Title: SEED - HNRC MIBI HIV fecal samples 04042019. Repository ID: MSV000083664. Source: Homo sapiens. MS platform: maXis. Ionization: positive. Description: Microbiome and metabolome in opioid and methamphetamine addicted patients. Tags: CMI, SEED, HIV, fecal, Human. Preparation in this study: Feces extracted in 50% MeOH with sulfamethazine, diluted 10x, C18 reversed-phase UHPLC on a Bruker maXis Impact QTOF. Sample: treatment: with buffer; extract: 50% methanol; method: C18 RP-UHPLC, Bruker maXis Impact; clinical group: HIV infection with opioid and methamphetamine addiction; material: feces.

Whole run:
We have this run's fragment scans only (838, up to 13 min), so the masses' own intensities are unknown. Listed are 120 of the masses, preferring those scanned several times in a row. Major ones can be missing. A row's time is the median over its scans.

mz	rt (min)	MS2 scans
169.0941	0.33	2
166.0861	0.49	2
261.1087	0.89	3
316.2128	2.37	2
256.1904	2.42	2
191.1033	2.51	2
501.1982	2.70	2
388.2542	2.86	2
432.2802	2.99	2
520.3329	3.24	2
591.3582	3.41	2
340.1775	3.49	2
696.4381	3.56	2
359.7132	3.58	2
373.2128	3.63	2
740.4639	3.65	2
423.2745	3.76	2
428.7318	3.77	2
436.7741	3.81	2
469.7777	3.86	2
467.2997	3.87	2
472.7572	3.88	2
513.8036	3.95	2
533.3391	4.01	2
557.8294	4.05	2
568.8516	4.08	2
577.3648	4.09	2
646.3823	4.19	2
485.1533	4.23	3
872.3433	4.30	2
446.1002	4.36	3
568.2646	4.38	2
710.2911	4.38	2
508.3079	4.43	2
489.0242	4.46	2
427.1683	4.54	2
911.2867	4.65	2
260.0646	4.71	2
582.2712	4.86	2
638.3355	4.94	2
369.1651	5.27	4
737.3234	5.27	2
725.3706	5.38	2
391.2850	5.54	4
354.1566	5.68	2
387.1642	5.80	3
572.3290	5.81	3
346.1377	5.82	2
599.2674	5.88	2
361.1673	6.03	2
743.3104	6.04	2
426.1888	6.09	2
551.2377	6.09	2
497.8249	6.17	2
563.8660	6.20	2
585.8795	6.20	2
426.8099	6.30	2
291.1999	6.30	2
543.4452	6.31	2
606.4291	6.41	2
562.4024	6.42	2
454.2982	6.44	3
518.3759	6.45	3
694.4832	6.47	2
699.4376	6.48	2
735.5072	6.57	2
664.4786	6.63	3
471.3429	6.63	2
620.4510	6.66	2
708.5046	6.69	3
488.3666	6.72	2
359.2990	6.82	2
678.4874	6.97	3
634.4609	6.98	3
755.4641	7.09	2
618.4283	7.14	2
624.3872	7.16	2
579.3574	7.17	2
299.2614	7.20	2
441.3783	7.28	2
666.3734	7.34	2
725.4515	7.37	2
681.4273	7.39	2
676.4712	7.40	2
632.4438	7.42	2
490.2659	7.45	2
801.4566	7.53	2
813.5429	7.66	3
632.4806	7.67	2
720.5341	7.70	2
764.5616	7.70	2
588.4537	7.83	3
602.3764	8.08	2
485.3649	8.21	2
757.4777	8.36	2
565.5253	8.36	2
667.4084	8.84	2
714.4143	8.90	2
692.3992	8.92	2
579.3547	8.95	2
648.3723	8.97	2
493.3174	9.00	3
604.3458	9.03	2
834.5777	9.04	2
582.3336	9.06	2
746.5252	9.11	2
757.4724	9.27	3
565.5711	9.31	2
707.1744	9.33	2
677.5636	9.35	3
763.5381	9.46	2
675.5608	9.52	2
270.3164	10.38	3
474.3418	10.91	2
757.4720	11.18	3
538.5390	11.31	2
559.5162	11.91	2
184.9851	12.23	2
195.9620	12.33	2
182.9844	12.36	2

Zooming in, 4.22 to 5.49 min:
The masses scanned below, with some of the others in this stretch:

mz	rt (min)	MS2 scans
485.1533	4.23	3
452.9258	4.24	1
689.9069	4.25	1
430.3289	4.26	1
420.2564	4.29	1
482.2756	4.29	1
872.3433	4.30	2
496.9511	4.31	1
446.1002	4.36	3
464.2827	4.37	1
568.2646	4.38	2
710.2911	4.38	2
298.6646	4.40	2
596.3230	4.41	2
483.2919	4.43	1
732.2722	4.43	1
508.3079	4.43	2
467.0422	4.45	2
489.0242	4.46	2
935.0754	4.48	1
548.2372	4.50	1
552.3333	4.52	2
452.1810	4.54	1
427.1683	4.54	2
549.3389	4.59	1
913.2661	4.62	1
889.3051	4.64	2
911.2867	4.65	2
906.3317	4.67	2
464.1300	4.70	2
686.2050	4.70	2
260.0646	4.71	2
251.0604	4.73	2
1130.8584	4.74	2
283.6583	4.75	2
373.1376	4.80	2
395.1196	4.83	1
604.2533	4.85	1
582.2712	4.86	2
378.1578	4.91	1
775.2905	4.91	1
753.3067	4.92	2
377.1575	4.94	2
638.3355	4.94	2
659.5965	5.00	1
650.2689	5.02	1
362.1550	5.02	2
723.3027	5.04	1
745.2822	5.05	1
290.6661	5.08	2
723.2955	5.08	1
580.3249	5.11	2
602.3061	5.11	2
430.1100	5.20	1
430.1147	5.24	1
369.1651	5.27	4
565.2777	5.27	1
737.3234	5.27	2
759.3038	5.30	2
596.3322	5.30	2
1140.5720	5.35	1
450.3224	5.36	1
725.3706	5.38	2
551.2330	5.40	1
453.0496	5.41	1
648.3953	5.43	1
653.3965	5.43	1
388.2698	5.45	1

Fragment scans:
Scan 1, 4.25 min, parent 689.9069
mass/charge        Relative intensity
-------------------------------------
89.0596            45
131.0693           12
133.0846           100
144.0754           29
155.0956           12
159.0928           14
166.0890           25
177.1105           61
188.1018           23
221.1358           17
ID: Fragments with one fitting formula: 89.0596 C4H9O2+. Possible markers: 89.0596 (polyethylene glycol unit).

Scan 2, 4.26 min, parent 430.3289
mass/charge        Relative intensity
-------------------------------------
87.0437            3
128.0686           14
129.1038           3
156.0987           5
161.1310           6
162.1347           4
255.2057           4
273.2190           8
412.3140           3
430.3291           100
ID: Tentative composition C27H44NO3+. This scan alone may not settle the call.

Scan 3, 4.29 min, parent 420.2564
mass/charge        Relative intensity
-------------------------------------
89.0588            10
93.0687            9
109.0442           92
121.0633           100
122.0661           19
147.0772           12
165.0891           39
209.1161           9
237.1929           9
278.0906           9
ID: Fragments with one fitting formula: 89.0588 C4H9O2+.

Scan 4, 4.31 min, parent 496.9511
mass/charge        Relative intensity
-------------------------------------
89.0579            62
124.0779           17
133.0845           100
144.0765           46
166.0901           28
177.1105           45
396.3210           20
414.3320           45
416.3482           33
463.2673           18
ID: No annotation.

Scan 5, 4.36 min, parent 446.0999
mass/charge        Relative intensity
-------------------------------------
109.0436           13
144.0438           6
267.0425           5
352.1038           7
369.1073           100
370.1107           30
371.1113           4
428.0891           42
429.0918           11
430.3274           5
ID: Mass differences fit H2O to 428.0891. Formula candidates: C17H18F2N3O9+, score 0.21.

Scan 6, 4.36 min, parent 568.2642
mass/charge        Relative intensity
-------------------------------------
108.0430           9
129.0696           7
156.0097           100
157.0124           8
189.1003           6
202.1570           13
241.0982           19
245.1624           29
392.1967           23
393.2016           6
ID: Ion C27H42N3O8S+, likely [M+H]+ of C27H41N3O8S; structure open.

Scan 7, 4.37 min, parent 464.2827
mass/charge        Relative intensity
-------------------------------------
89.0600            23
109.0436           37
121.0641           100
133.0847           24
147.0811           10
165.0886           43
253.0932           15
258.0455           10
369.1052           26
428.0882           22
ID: Tentatively OCCOCCOCCOCCOCCOCCOCCOCCOc1ccccc1 (C22H38O9, [M+NH4]+). Class: Phenol ethers.
Possible structures for C22H38O9 [M+NH4]+ (probability):
  OCCOCCOCCOCCOCCOCCOCCOCCOc1ccccc1 (63%)
  other (37%)
Fragment ions:
  253.0932 C12H15NO5+•
  147.0811 C10H11O+
  121.0641 C8H9O+
  89.0600 C4H9O2+

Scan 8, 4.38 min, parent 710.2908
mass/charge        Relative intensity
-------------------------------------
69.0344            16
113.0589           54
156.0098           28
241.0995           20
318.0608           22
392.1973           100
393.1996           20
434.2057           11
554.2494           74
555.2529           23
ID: Fragments with one fitting formula: 69.0344 C4H5O+.

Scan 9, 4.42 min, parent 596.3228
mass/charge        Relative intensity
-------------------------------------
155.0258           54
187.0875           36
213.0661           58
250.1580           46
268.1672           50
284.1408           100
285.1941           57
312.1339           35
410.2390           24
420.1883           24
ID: Tentatively CC(C)C(NC(=O)N(C)Cc1csc(C(C)(C)O)n1)C(=O)NC(Cc1ccccc1)CC(O)C(N)Cc1ccccc1 (C32H45N5O4S, [M+H]+). This scan alone may not settle the call.
Possible structures for C32H45N5O4S [M+H]+ (probability):
  CC(C)C(NC(=O)N(C)Cc1csc(C(C)(C)O)n1)C(=O)NC(Cc1ccccc1)CC(O)C(N)Cc1ccccc1 (50%)
  CC(C)C1=NC(CN(C)C(=O)NC(C(=O)NC(Cc2ccccc2)CC(O)C(N)Cc2ccccc2)C(C)C)=CS1=O (3%)
  CC(C)c1scc(CN(C)C(=O)NC(C(=O)NC(Cc2ccccc2)CC(O)C(N)Cc2ccccc2)C(C)C)[n+]1[O-] (3%)
  other (44%)
Fragment ions:
  312.1339 C17H18N3O3+
  268.1672 C10H26N3O3S+
  187.0875 C11H11N2O+

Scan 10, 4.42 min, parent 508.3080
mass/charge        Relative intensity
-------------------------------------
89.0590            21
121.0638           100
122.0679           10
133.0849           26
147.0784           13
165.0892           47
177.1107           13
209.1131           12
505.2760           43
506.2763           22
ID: Fragments with one fitting formula: 89.0590 C4H9O2+. Possible markers: 89.0590 (polyethylene glycol unit).

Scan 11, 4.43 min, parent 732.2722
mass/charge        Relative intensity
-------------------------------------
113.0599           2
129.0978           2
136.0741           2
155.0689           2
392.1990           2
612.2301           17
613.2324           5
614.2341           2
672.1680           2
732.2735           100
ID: Fragments with one fitting formula: 113.0599 C6H9O2+.

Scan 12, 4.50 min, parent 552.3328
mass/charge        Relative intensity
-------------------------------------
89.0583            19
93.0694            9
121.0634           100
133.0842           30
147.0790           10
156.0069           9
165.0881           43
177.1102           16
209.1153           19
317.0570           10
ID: Fragments with one fitting formula: 93.0694 C7H9+.

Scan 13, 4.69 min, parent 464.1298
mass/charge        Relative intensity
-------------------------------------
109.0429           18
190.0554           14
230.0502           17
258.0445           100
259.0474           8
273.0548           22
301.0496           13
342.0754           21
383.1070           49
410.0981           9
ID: Formula candidates: C21H26N3O5S2+, score 0.08.

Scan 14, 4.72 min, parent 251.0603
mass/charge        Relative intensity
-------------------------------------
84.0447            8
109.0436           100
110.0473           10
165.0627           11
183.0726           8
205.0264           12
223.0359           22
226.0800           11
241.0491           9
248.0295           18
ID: Fragments with one fitting formula: 84.0447 C4H6NO+.

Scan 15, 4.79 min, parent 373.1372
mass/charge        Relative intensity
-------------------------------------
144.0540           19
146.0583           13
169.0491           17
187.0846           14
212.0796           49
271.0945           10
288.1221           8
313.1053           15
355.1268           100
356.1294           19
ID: Mass differences fit H2O to 355.1268. Formula candidates: C17H22N2NaO6+, score 0.55. Top candidate: [M+Na]+ of C17H22N2O6. Under C17H22N2NaO6+: peaks explained: 355.1268 C17H20N2NaO5+, 313.1053 C16H18NaO5+, 288.1221 C16H18NO4+, 187.0846 C9H12N2NaO+, 169.0491 C8H9O4+, 146.0583 C7H9NNaO+.

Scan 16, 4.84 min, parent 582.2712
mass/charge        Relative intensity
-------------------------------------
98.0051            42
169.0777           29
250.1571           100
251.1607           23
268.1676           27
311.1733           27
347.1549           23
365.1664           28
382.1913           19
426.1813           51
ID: Tentatively CNC(=O)NC(C(=O)NC(Cc1ccccc1)CC(O)C(Cc1ccccc1)NC(=O)OCc1cncs1)C(C)C (C30H39N5O5S, [M+H]+). Class: Carboxylic acids and derivatives.
Possible structures for C30H39N5O5S [M+H]+ (probability):
  CNC(=O)NC(C(=O)NC(Cc1ccccc1)CC(O)C(Cc1ccccc1)NC(=O)OCc1cncs1)C(C)C (65%)
  other (35%)
Fragment ions:
  365.1664 C22H25N2OS+
  98.0051 C4H4NS+

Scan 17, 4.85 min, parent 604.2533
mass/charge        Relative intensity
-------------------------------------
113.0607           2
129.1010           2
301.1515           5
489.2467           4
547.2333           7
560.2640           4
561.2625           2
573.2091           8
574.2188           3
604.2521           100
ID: Appears at about the same time as scan 16, and together they fit one molecule, C30H39N5O5S, as [M+H]+ there and [M+Na]+ here. So this ion is probably C30H39N5NaO5S+.
Fragment ions:
  604.2521 precursor
  574.2188 C29H35N4NaO5S+•
  560.2640 C29H39N5NaO3S+

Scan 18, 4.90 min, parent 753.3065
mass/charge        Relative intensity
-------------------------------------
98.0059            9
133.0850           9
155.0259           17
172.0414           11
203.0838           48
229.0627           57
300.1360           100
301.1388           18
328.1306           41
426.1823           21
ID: Tentatively CC(C)C(NC(=O)N(C)Cc1csc(C(C)(O)CO)n1)C(=O)NC(Cc1ccccc1)CC(O)C(Cc1ccccc1)NC(=O)OCc1cncs1 (C37H48N6O7S2, [M+H]+). Class: Carboxylic acids and derivatives.
Possible structures for C37H48N6O7S2 [M+H]+ (probability):
  CC(C)C(NC(=O)N(C)Cc1csc(C(C)(O)CO)n1)C(=O)NC(Cc1ccccc1)CC(O)C(Cc1ccccc1)NC(=O)OCc1cncs1 (62%)
  CC(C)C(NC(=O)N(C)Cc1csc(C(C)(C)OO)n1)C(=O)NC(Cc1ccccc1)CC(O)C(Cc1ccccc1)NC(=O)OCc1cncs1 (8%)
  other (30%)
Fragment ions:
  203.0838 C8H15N2O2S+
  98.0059 C4H4NS+

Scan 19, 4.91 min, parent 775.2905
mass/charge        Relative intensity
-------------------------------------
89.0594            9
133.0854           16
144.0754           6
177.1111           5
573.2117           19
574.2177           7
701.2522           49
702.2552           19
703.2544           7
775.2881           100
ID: Comes out with scan 18, and together they fit one molecule, C37H48N6O7S2, as [M+H]+ there and [M+Na]+ here. The ion is then C37H48N6NaO7S2+.
Possible structures for C37H48N6O7S2 [M+Na]+ (probability):
  CC(C)C(NC(=O)N(C)Cc1csc(C(C)(O)CO)n1)C(=O)NC(Cc1ccccc1)CC(O)C(Cc1ccccc1)NC(=O)OCc1cncs1 (38%)
  CC(C)C(NC(=O)N(C)Cc1csc(C(C)(C)OO)n1)C(=O)NC(Cc1ccccc1)CC(O)C(Cc1ccccc1)NC(=O)OCc1cncs1 (28%)
  other (34%)

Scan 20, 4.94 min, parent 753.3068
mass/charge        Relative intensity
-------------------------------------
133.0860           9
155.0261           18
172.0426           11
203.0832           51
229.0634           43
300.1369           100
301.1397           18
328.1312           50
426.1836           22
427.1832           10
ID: Tentatively CC(C)C(NC(=O)N(C)Cc1csc(C(C)(O)CO)n1)C(=O)NC(Cc1ccccc1)CC(O)C(Cc1ccccc1)NC(=O)OCc1cncs1 (C37H48N6O7S2, [M+H]+). Class: Carboxylic acids and derivatives.
Possible structures for C37H48N6O7S2 [M+H]+ (probability):
  CC(C)C(NC(=O)N(C)Cc1csc(C(C)(O)CO)n1)C(=O)NC(Cc1ccccc1)CC(O)C(Cc1ccccc1)NC(=O)OCc1cncs1 (63%)
  CC(C)C(NC(=O)N(C)Cc1csc(C(C)(C)OO)n1)C(=O)NC(Cc1ccccc1)CC(O)C(Cc1ccccc1)NC(=O)OCc1cncs1 (8%)
  other (29%)
Fragment ions:
  172.0426 C7H10NO2S+

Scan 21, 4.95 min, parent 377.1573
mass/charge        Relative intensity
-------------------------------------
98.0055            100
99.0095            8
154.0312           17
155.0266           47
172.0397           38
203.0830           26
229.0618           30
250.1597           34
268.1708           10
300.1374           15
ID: No annotation.

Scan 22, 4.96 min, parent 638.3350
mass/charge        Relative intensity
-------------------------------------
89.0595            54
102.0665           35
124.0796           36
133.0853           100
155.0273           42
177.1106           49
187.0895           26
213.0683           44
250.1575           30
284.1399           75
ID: Ion C34H48N5O5S+, likely [M+H]+ of C34H47N5O5S; structure open. Class: Carboxylic acids and derivatives.
Possible structures for C34H47N5O5S [M+H]+ (probability):
  CC(=O)NC(Cc1ccccc1)C(O)CC(Cc1ccccc1)NC(=O)C(NC(=O)N(C)Cc1csc(C(C)(C)O)n1)C(C)C (in silico) (12%)
  CC(=O)NC(Cc1ccccc1)CC(O)C(Cc1ccccc1)NC(=O)C(NC(=O)N(C)Cc1csc(C(C)(C)O)n1)C(C)C (in silico) (4%)
  other (84%)
Fragment ions:
  187.0895 C8H15N2OS+
  155.0273 C6H7N2OS+
  102.0665 C3H8N3O+

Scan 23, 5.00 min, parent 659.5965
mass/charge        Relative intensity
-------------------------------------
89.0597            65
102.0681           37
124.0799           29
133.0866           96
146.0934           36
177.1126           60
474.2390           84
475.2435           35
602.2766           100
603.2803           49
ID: Fragments with one fitting formula: 89.0597 C4H9O2+. Possible markers: 89.0597 (polyethylene glycol unit).

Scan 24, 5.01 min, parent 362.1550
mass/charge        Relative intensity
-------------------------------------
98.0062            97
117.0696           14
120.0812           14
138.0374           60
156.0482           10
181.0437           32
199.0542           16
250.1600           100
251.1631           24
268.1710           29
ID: Fragments with one fitting formula: 120.0812 C8H10N+, 117.0696 C9H9+.

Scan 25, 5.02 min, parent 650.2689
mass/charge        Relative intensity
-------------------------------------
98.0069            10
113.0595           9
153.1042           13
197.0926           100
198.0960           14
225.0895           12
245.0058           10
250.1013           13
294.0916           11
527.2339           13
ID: Tentative composition C33H40N5O7S+.
Fragment ions:
  250.1013 C12H16N3OS+
  197.0926 C9H13N2O3+
  113.0595 C6H9O2+

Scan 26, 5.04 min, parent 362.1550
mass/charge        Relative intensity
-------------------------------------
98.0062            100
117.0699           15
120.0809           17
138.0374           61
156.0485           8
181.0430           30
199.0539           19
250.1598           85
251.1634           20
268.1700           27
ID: Fragments with one fitting formula: 120.0809 C8H10N+, 117.0699 C9H9+. Possible markers: 120.0809 (phenylalanine immonium).

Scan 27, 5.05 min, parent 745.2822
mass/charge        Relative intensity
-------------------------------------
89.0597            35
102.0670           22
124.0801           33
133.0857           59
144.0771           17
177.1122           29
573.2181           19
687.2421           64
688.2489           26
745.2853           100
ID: Ion C36H46N6NaO6S2+, likely [M+Na]+ of C36H46N6O6S2; structure open. Class: Carboxylic acids and derivatives. This ion alone may not settle the call.
Fragment ions:
  745.2853 precursor
  688.2489 C35H43N3NaO6S2+
  144.0771 C5H10N3O2+

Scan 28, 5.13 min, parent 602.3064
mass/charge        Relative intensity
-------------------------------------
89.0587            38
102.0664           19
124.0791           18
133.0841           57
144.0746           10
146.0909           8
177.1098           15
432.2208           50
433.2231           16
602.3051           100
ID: Fragments with one fitting formula: 89.0587 C4H9O2+. Possible markers: 89.0587 (polyethylene glycol unit).

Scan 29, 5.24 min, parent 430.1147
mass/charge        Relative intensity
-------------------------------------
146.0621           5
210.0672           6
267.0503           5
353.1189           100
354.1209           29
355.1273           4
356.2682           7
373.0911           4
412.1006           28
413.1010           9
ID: Formula candidates: C18H20F3N3O4P+, score 0.29.

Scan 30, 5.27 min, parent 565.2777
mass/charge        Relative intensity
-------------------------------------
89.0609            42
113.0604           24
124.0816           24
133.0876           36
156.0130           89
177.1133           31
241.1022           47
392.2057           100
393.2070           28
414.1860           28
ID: Fragments with one fitting formula: 113.0604 C6H9O2+.

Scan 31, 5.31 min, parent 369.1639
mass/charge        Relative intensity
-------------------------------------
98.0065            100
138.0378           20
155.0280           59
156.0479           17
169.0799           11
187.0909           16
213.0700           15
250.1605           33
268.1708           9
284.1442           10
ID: Formula candidates: C21H25N2O2S+, score 0.29.

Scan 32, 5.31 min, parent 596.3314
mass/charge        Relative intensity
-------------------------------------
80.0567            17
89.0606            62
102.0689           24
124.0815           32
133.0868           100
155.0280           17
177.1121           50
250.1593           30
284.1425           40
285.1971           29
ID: Unknown.

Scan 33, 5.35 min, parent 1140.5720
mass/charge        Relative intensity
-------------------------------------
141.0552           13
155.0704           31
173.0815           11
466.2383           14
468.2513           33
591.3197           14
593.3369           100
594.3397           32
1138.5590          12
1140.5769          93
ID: Fragments with one fitting formula: 155.0704 C8H11O3+, 141.0552 C7H9O3+.

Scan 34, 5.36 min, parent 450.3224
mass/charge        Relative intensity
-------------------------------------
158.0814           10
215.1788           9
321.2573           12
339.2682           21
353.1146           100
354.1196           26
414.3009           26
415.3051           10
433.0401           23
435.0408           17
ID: Composition C26H44NO5+; not identified further. Much of the strong signal is not assigned to this ion.

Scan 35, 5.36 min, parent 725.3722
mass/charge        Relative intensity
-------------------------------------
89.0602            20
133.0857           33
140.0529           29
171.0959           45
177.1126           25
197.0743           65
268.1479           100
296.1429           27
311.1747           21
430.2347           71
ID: Fragments with one fitting formula: 89.0602 C4H9O2+. Possible markers: 89.0602 (polyethylene glycol unit).

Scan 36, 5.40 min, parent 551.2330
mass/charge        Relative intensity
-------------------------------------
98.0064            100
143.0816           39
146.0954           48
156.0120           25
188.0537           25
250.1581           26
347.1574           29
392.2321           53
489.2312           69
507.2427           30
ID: Tentatively CC(C)C1NC(=O)N(C(Cc2ccccc2)CC(O)C(Cc2ccccc2)NC(=O)OCc2cncs2)C1=O (C29H34N4O5S, [M+H]+).
Possible structures for C29H34N4O5S [M+H]+ (probability):
  CC(C)C1NC(=O)N(C(Cc2ccccc2)CC(O)C(Cc2ccccc2)NC(=O)OCc2cncs2)C1=O (67%)
  CC(C)C1NC(=O)N(C(Cc2ccccc2)CC(O)C(Cc2ccccc2)N(Cc2cncs2)C(=O)O)C1=O (5%)
  other (28%)
Fragment ions:
  507.2427 C28H35N4O3S+
  489.2312 C28H33N4O2S+
  392.2321 C24H30N3O2+
  347.1574 C22H23N2S+
  156.0120 C6H6NO2S+
  146.0954 C10H12N+
  143.0816 C6H11N2O2+
  98.0064 C4H4NS+

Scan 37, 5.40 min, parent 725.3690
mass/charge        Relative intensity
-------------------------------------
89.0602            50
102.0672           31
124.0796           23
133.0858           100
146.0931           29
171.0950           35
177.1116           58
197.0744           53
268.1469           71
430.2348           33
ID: Fragments with one fitting formula: 89.0602 C4H9O2+. Possible markers: 89.0602 (polyethylene glycol unit).

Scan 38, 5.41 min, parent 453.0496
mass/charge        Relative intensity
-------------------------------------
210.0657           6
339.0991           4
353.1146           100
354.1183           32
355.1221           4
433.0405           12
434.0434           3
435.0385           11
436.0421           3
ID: Mass differences fit H2O to 435.0385, HF to 433.0405.

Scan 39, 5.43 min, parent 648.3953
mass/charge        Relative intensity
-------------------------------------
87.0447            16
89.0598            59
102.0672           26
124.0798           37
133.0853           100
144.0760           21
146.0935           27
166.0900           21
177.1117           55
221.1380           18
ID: Fragments with one fitting formula: 144.0760 C5H10N3O2+, 89.0598 C4H9O2+, 87.0447 C4H7O2+. Possible markers: 89.0598 (polyethylene glycol unit).

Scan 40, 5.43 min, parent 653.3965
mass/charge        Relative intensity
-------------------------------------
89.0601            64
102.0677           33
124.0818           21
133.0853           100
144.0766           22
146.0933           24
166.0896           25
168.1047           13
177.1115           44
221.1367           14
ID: Fragments with one fitting formula: 89.0601 C4H9O2+. Possible markers: 89.0601 (polyethylene glycol unit).

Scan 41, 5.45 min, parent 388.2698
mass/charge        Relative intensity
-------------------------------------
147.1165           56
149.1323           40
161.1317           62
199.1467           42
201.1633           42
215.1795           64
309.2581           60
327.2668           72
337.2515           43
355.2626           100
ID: Fragments with one fitting formula: 161.1317 C12H17+, 149.1323 C11H17+, 147.1165 C11H15+.

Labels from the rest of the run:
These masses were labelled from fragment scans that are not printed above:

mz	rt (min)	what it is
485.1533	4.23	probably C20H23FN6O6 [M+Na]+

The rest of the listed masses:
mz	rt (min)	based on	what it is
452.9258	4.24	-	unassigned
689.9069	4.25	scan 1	unassigned
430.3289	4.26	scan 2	tentatively C27H44NO3+
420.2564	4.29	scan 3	unassigned
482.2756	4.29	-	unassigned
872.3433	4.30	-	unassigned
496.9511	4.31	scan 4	unassigned
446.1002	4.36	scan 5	unassigned
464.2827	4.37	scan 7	tentatively OCCOCCOCCOCCOCCOCCOCCOCCOc1ccccc1, C22H38O9 [M+NH4]+, usually a lab contaminant
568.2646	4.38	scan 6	probably C27H41N3O8S [M+H]+
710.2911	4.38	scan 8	unassigned
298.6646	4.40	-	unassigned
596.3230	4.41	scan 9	tentatively CC(C)C(NC(=O)N(C)Cc1csc(C(C)(C)O)n1)C(=O)NC(Cc1ccccc1)CC(O)C(N)Cc1ccccc1, C32H45N5O4S [M+H]+
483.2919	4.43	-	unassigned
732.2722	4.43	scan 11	unassigned
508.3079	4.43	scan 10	unassigned
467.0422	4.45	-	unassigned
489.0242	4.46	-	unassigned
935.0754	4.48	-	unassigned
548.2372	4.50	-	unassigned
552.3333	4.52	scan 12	unassigned
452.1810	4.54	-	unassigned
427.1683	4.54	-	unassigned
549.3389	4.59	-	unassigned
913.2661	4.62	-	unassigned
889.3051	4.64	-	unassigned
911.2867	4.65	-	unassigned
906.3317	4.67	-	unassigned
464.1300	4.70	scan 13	unassigned
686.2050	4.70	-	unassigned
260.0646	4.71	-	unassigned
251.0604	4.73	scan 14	unassigned
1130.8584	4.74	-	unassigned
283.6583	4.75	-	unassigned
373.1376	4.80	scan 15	unassigned
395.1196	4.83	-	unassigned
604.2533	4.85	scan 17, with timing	probably [M+Na]+ of the molecule that gives 582.2712 (C30H39N5O5S)
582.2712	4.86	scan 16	tentatively CNC(=O)NC(C(=O)NC(Cc1ccccc1)CC(O)C(Cc1ccccc1)NC(=O)OCc1cncs1)C(C)C, C30H39N5O5S [M+H]+
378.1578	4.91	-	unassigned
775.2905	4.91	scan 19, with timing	probably [M+Na]+ of the molecule that gives 753.3067 (C37H48N6O7S2)
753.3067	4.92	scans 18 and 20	tentatively CC(C)C(NC(=O)N(C)Cc1csc(C(C)(O)CO)n1)C(=O)NC(Cc1ccccc1)CC(O)C(Cc1ccccc1)NC(=O)OCc1cncs1, C37H48N6O7S2 [M+H]+
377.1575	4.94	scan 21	unassigned
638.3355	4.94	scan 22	probably C34H47N5O5S [M+H]+
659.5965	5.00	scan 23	unassigned
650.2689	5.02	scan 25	tentatively C33H40N5O7S+
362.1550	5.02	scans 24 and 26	unassigned
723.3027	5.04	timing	probably [M+H]+ of the molecule that gives 745.2822 (C36H46N6O6S2)
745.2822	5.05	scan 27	probably C36H46N6O6S2 [M+Na]+
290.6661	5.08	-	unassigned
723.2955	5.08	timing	probably [M+H]+ of the molecule that gives 745.2822 (C36H46N6O6S2)
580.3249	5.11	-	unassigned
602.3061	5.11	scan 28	unassigned
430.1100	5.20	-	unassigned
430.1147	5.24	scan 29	unassigned
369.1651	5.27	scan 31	unassigned
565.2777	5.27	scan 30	unassigned
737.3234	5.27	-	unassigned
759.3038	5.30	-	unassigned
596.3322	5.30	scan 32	unassigned
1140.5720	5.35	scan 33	unassigned
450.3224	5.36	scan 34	probably C26H44NO5+ (the spectrum may be mixed)
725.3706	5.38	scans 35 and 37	unassigned
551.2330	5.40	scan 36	tentatively CC(C)C1NC(=O)N(C(Cc2ccccc2)CC(O)C(Cc2ccccc2)NC(=O)OCc2cncs2)C1=O, C29H34N4O5S [M+H]+
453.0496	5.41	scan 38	unassigned
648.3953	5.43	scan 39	unassigned
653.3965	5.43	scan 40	unassigned
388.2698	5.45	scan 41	unassigned

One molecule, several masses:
- At 4.86 min, 2 masses probably come from one molecule, tentatively CNC(=O)NC(C(=O)NC(Cc1ccccc1)CC(O)C(Cc1ccccc1)NC(=O)OCc1cncs1)C(C)C (C30H39N5O5S): 582.2712 [M+H]+ and 604.2533 [M+Na]+.
- At 4.92 min, 2 masses probably come from one molecule, tentatively CC(C)C(NC(=O)N(C)Cc1csc(C(C)(O)CO)n1)C(=O)NC(Cc1ccccc1)CC(O)C(Cc1ccccc1)NC(=O)OCc1cncs1 (C37H48N6O7S2): 753.3067 [M+H]+ and 775.2905 [M+Na]+.
- At 5.05 min, 3 masses probably come from one molecule, C36H46N6O6S2: 745.2822 [M+Na]+, 723.2955 [M+H]+ and 723.3027 [M+H]+.